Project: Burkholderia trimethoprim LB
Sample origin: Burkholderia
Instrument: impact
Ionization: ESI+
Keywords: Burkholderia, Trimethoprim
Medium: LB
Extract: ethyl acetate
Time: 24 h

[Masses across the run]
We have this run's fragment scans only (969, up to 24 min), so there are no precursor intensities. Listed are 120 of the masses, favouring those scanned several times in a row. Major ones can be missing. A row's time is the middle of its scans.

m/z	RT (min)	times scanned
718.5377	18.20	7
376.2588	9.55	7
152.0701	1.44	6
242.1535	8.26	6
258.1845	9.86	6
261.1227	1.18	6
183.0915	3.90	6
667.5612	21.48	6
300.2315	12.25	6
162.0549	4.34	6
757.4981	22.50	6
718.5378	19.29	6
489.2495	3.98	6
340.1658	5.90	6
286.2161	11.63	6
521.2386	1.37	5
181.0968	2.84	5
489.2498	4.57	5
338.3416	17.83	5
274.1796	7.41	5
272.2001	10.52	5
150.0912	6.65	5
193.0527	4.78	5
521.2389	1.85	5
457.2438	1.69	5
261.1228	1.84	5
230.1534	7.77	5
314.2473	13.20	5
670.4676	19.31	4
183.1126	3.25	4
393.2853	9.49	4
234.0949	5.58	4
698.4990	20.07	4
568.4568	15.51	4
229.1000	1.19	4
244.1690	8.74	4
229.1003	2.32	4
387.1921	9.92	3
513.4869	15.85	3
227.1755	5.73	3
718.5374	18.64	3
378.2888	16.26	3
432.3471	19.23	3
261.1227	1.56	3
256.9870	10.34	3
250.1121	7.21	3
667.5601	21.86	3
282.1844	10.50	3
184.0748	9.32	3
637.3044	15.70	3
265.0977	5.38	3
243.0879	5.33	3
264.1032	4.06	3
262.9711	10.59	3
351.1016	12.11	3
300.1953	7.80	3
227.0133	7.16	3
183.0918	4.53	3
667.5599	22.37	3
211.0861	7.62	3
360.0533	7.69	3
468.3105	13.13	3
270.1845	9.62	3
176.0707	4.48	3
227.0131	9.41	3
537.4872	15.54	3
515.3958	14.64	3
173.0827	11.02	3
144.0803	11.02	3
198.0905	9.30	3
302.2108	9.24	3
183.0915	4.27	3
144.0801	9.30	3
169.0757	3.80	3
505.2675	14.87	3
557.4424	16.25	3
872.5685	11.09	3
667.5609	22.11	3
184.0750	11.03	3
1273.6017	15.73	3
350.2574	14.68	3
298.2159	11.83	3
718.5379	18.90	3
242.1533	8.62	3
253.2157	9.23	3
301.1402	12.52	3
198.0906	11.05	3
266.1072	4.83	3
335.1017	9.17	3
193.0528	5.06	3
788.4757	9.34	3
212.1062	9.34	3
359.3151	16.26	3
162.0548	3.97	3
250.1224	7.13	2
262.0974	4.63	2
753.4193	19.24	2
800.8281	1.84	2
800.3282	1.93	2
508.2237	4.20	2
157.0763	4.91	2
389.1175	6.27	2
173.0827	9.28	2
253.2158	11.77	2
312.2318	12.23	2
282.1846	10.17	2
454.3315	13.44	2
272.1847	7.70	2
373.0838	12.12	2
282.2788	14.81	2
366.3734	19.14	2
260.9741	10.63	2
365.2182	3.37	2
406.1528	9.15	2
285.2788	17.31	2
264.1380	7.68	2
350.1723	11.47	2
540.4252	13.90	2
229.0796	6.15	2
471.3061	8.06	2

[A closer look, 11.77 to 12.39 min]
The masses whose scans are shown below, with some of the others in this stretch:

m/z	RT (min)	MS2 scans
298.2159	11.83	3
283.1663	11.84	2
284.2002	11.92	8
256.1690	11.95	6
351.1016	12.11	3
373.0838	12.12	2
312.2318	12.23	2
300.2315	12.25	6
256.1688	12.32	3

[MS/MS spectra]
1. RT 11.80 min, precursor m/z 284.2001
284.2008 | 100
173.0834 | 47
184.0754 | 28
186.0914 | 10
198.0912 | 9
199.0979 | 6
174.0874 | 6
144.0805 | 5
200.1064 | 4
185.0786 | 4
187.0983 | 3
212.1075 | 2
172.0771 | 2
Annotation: Level 4: C19H25NO | [M+H]+.
Peak formulas, by exact mass: m/z 144.0805 C10H10N+; m/z 173.0834 C11H11NO+•; m/z 184.0754 C12H10NO+; m/z 186.0914 C12H12NO+ loss of C7H14; m/z 198.0912 C13H12NO+ loss of C6H14; m/z 199.0979 C13H13NO+•; m/z 200.1064 C13H14NO+ loss of C6H12; m/z 212.1075 C14H14NO+ loss of C5H12; m/z 284.2008 precursor

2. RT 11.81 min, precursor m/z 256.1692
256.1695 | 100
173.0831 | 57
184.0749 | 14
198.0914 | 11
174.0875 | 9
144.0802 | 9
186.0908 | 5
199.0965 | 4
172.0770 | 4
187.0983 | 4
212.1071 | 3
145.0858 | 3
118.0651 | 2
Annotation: Ion formula C17H22NO+; adduct and structure open. Confidence 1.00. Likely class: Quinolines and derivatives.
Peak formulas, by exact mass: m/z 144.0802 C10H10N+; m/z 173.0831 C11H11NO+•; m/z 184.0749 C12H10NO+ loss of C5H12; m/z 186.0908 C12H12NO+ loss of C5H10; m/z 198.0914 C13H12NO+ loss of C4H10; m/z 212.1071 C14H14NO+ loss of C3H8; m/z 256.1695 precursor

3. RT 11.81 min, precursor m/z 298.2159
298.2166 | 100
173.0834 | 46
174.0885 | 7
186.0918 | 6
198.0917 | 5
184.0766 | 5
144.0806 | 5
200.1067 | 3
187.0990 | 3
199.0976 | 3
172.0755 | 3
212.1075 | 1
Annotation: Ion C20H28NO+, likely [M+H]+ of C20H27NO; structure open. Confidence 0.97. Likely class: Quinolines and derivatives.
Peak formulas, by exact mass: m/z 144.0806 C10H10N+; m/z 172.0755 C11H10NO+; m/z 173.0834 C11H11NO+•; m/z 186.0918 C12H12NO+; m/z 198.0917 C13H12NO+; m/z 200.1067 C13H14NO+ loss of C7H14; m/z 298.2166 precursor
Candidates for C20H27NO [M+H]+, with the chance of each: 2-dec-2-enyl-3-methyl-1H-quinolin-4-one, CCCCCCCC=CCc1[nH]c2ccccc2c(=O)c1C (in silico) 8%; 3-ethyl-2-non-2-enyl-1H-quinolin-4-one, CCCCCCC=CCc1[nH]c2ccccc2c(=O)c1CC 7%; 1,3-dimethyl-2-[(E)-non-2-enyl]quinolin-4-one, CCCCCCC=CCc1c(C)c(=O)c2ccccc2n1C 4%; not listed 81%

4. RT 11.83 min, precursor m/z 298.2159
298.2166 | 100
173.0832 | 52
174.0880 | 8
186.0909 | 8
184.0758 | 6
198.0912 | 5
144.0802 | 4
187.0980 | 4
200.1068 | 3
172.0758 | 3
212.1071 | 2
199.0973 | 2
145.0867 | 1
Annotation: Ion C20H28NO+, likely [M+H]+ of C20H27NO; structure open. Confidence 0.97.
Peak formulas, by exact mass: m/z 144.0802 C10H10N+; m/z 172.0758 C11H10NO+; m/z 173.0832 C11H11NO+•; m/z 184.0758 C12H10NO+; m/z 186.0909 C12H12NO+; m/z 198.0912 C13H12NO+; m/z 200.1068 C13H14NO+ loss of C7H14; m/z 298.2166 precursor
Candidates for C20H27NO [M+H]+, with the chance of each: 2-dec-2-enyl-3-methyl-1H-quinolin-4-one, CCCCCCCC=CCc1[nH]c2ccccc2c(=O)c1C (in silico) 8%; 3-ethyl-2-non-2-enyl-1H-quinolin-4-one, CCCCCCC=CCc1[nH]c2ccccc2c(=O)c1CC 7%; 1,3-dimethyl-2-[(E)-non-2-enyl]quinolin-4-one, CCCCCCC=CCc1c(C)c(=O)c2ccccc2n1C 4%; not listed 81%

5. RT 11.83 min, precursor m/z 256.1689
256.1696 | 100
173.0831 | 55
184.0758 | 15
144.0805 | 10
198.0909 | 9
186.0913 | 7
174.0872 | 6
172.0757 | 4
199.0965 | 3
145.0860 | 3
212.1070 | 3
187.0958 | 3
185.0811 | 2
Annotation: Ion formula C17H22NO+; adduct and structure open. Confidence 1.00. Likely class: Quinolines and derivatives.
Peak formulas, by exact mass: m/z 144.0805 C10H10N+; m/z 172.0757 C11H10NO+ loss of C6H12; m/z 173.0831 C11H11NO+•; m/z 184.0758 C12H10NO+ loss of C5H12; m/z 186.0913 C12H12NO+ loss of C5H10; m/z 198.0909 C13H12NO+ loss of C4H10; m/z 212.1070 C14H14NO+ loss of C3H8; m/z 256.1696 precursor

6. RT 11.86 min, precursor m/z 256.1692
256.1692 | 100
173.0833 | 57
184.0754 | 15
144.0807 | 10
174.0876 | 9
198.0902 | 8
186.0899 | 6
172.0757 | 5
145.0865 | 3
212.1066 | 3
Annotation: 2-(2-Heptenyl)-3-methyl-4-quinolinol, C17H21NO, [M+H]+, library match (level 2). SMILES CCCCC=CCc1[nH]c2ccccc2c(=O)c1C Isomers are not excluded.
Peak formulas, by exact mass: m/z 144.0807 C10H10N+; m/z 172.0757 C11H10NO+ (piece *Cc1[nH]c2ccccc2c(=O)c1C); m/z 173.0833 C11H11NO+•; m/z 184.0754 C12H10NO+ loss of C5H12; m/z 186.0899 C12H12NO+ loss of C5H10; m/z 198.0902 C13H12NO+ (piece *C=CCc1[nH]c2ccccc2c(=O)c1C); m/z 212.1066 C14H14NO+ loss of C3H8; m/z 256.1692 precursor

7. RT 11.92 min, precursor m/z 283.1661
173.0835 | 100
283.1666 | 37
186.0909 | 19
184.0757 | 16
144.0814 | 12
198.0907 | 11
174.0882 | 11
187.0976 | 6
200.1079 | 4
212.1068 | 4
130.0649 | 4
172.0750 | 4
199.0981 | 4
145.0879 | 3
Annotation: Best ion formula, uncertain: C17H24NaO2+. Another ion of the same compound would help confirm this. Much of the strong signal is not assigned to this ion.

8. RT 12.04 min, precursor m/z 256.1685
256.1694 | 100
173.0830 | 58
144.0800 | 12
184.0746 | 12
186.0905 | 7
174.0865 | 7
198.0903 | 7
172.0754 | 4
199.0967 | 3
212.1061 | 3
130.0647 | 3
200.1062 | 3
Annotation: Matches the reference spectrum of 2-(2-Heptenyl)-3-methyl-4-quinolinol. Formula C17H21NO, ion [M+H]+, structure CCCCC=CCc1[nH]c2ccccc2c(=O)c1C.
Peak formulas, by exact mass: m/z 130.0647 C9H8N+; m/z 144.0800 C10H10N+; m/z 172.0754 C11H10NO+ (piece *Cc1[nH]c2ccccc2c(=O)c1C); m/z 173.0830 C11H11NO+•; m/z 186.0905 C12H12NO+ loss of C5H10; m/z 198.0903 C13H12NO+ (piece *C=CCc1[nH]c2ccccc2c(=O)c1C); m/z 200.1062 C13H14NO+ (piece *C=CCc1[nH]c2ccccc2c(=O)c1C); m/z 212.1061 C14H14NO+ loss of C3H8; m/z 256.1694 precursor

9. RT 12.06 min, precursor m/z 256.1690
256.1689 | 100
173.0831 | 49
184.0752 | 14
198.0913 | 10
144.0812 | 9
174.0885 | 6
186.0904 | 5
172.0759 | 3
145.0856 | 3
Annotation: C17H21NO, seen as [M+H]+. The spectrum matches 2-(2-Heptenyl)-3-methyl-4-quinolinol, [nH]1c(CC=CCCCC)c(C)c(=O)c2ccccc12 (MSI level 2).
Peak formulas, by exact mass: m/z 144.0812 C10H10N+; m/z 172.0759 C11H10NO+ (piece *Cc1[nH]c2ccccc2c(=O)c1C); m/z 173.0831 C11H11NO+•; m/z 184.0752 C12H10NO+ loss of C5H12; m/z 186.0904 C12H12NO+ loss of C5H10; m/z 198.0913 C13H12NO+ (piece *C=CCc1[nH]c2ccccc2c(=O)c1C); m/z 256.1689 precursor

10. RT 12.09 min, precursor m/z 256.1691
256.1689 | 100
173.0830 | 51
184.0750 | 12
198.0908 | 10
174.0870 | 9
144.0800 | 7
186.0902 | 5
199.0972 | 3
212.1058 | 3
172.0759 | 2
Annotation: Putatively 2-(2-Heptenyl)-3-methyl-4-quinolinol (C17H21NO, [M+H]+): c1cccc2[nH]c(CC=CCCCC)c(C)c(=O)c12.
Peak formulas, by exact mass: m/z 144.0800 C10H10N+; m/z 172.0759 C11H10NO+ (piece *Cc1[nH]c2ccccc2c(=O)c1C); m/z 173.0830 C11H11NO+•; m/z 184.0750 C12H10NO+ loss of C5H12; m/z 186.0902 C12H12NO+ loss of C5H10; m/z 198.0908 C13H12NO+ (piece *C=CCc1[nH]c2ccccc2c(=O)c1C); m/z 212.1058 C14H14NO+ loss of C3H8; m/z 256.1689 precursor

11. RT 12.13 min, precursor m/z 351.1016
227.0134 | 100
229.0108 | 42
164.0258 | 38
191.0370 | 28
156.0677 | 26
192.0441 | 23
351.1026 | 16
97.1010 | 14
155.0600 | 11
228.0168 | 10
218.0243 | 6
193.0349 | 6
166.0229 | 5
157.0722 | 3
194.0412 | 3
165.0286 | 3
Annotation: Best ion formula, uncertain: C18H21Cl2N2O+. Confidence 0.62.
Peak formulas, by exact mass: m/z 97.1010 C7H13+; m/z 155.0600 C10H7N2+; m/z 156.0677 C10H8N2+•; m/z 164.0258 C9H7ClN+; m/z 191.0370 C10H8ClN2+; m/z 227.0134 C10H9Cl2N2+; m/z 351.1026 precursor

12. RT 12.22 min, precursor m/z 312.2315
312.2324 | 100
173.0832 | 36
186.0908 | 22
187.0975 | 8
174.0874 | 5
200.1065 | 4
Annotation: Ion C21H30NO+, likely [M+H]+ of C21H29NO; structure open. Confidence 0.98.
Peak formulas, by exact mass: m/z 173.0832 C11H11NO+•; m/z 186.0908 C12H12NO+; m/z 200.1065 C13H14NO+; m/z 312.2324 precursor
Candidates for C21H29NO [M+H]+, with the chance of each: CCCCCCC=CCCCc1cc(=O)c2ccccc2n1C (in silico) 15%; CCCCCCCCC=CCc1[nH]c2ccccc2c(=O)c1C 10%; not listed 75%

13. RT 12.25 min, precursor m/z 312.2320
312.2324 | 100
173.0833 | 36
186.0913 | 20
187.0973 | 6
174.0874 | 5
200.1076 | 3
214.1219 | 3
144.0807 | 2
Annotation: [M+H]+ of C21H29NO; a weak lead is CCCCCCCCC=CCc1[nH]c2ccccc2c(=O)c1C or something close to it. Confidence 0.55.
Peak formulas, by exact mass: m/z 144.0807 C10H10N+; m/z 173.0833 C11H11NO+•; m/z 186.0913 C12H12NO+; m/z 200.1076 C13H14NO+; m/z 214.1219 C14H16NO+ loss of C7H14; m/z 312.2324 precursor

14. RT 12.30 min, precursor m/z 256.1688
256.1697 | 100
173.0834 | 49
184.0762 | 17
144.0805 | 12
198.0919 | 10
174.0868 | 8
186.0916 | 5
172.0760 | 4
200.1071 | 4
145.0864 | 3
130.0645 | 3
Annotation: [M+H]+, C17H21NO, c1cccc2c(=O)c(C)c(CC=CCCCC)[nH]c12, 2-(2-Heptenyl)-3-methyl-4-quinolinol [level 2].
Peak formulas, by exact mass: m/z 130.0645 C9H8N+; m/z 144.0805 C10H10N+; m/z 172.0760 C11H10NO+ (piece *Cc1[nH]c2ccccc2c(=O)c1C); m/z 173.0834 C11H11NO+•; m/z 184.0762 C12H10NO+ loss of C5H12; m/z 186.0916 C12H12NO+ loss of C5H10; m/z 198.0919 C13H12NO+ (piece *C=CCc1[nH]c2ccccc2c(=O)c1C); m/z 200.1071 C13H14NO+ (piece *C=CCc1[nH]c2ccccc2c(=O)c1C); m/z 256.1697 precursor

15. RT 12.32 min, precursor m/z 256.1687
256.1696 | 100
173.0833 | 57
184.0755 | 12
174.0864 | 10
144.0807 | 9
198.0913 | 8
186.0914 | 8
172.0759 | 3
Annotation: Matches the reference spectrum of 2-(2-Heptenyl)-3-methyl-4-quinolinol. Formula C17H21NO, ion [M+H]+, structure CCCCC=CCc1[nH]c2ccccc2c(=O)c1C. Isomers are not excluded.
Peak formulas, by exact mass: m/z 144.0807 C10H10N+; m/z 172.0759 C11H10NO+ (piece *Cc1[nH]c2ccccc2c(=O)c1C); m/z 173.0833 C11H11NO+•; m/z 184.0755 C12H10NO+ loss of C5H12; m/z 186.0914 C12H12NO+ loss of C5H10; m/z 198.0913 C13H12NO+ (piece *C=CCc1[nH]c2ccccc2c(=O)c1C); m/z 256.1696 precursor

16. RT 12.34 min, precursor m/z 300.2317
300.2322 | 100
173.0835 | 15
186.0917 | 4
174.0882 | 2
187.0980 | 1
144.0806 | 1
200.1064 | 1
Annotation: Ion C20H30NO+, likely [M+H]+ of C20H29NO; structure open. Confidence 0.95.
Peak formulas, by exact mass: m/z 144.0806 C10H10N+; m/z 173.0835 C11H11NO+•; m/z 186.0917 C12H12NO+; m/z 200.1064 C13H14NO+; m/z 300.2322 precursor
Candidates for C20H29NO [M+H]+, with the chance of each: 2-decyl-3-methyl-1H-quinolin-4-one, CCCCCCCCCCc1[nH]c2ccccc2c(=O)c1C (in silico) 19%; 2-Undecyl-4(1H)-quinolinone, CCCCCCCCCCCc1cc(=O)c2ccccc2[nH]1 4%; CCCCCCCCCCc1cc(OC)c2ccccc2n1 4%; 2-(6,7-dimethyloctyl)-3-methyl-1H-quinolin-4-one, Cc1c(CCCCCC(C)C(C)C)[nH]c2ccccc2c1=O 4%; 1-methyl-2-n-decylquinolin-4(1h)-one, CCCCCCCCCCc1cc(=O)c2ccccc2n1C 3%; not listed 66%

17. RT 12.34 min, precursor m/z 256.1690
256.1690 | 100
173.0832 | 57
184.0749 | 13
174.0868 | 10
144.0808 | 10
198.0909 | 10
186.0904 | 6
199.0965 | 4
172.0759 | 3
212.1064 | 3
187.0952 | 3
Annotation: Ion formula C17H22NO+; adduct and structure open. Confidence 1.00. Likely class: Quinolines and derivatives.
Peak formulas, by exact mass: m/z 144.0808 C10H10N+; m/z 172.0759 C11H10NO+ loss of C6H12; m/z 173.0832 C11H11NO+•; m/z 184.0749 C12H10NO+ loss of C5H12; m/z 186.0904 C12H12NO+ loss of C5H10; m/z 198.0909 C13H12NO+ loss of C4H10; m/z 212.1064 C14H14NO+ loss of C3H8; m/z 256.1690 precursor

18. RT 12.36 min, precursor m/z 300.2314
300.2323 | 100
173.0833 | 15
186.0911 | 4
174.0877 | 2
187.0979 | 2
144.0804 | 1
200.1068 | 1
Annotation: Ion C20H30NO+, likely [M+H]+ of C20H29NO; structure open. Confidence 0.95. Likely class: Quinolines and derivatives.
Peak formulas, by exact mass: m/z 144.0804 C10H10N+; m/z 173.0833 C11H11NO+•; m/z 186.0911 C12H12NO+; m/z 187.0979 C12H13NO+•; m/z 200.1068 C13H14NO+; m/z 300.2323 precursor
Candidates for C20H29NO [M+H]+, with the chance of each: 2-decyl-3-methyl-1H-quinolin-4-one, CCCCCCCCCCc1[nH]c2ccccc2c(=O)c1C (in silico) 19%; 2-Undecyl-4(1H)-quinolinone, CCCCCCCCCCCc1cc(=O)c2ccccc2[nH]1 4%; CCCCCCCCCCc1cc(OC)c2ccccc2n1 4%; 2-(6,7-dimethyloctyl)-3-methyl-1H-quinolin-4-one, Cc1c(CCCCCC(C)C(C)C)[nH]c2ccccc2c1=O 4%; 1-methyl-2-n-decylquinolin-4(1h)-one, CCCCCCCCCCc1cc(=O)c2ccccc2n1C 3%; not listed 66%

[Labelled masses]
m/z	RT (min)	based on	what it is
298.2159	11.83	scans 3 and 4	probably C20H27NO [M+H]+
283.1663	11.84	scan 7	tentatively C17H24NaO2+ (the spectrum may be mixed)
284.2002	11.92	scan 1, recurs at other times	probably C19H25NO [M+H]+ (perhaps background, or a peak's tail)
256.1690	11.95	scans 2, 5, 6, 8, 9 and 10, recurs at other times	putatively 2-(2-Heptenyl)-3-methyl-4-quinolinol, C17H21NO [M+H]+ (perhaps background, or a peak's tail)
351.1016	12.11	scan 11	tentatively C18H21Cl2N2O+
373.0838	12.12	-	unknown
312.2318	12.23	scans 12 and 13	tentatively CCCCCCCCC=CCc1[nH]c2ccccc2c(=O)c1C or an isomer, C21H29NO [M+H]+
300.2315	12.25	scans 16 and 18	probably C20H29NO [M+H]+
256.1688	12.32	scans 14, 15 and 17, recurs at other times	putatively 2-(2-Heptenyl)-3-methyl-4-quinolinol, C17H21NO [M+H]+ (perhaps background, or a peak's tail)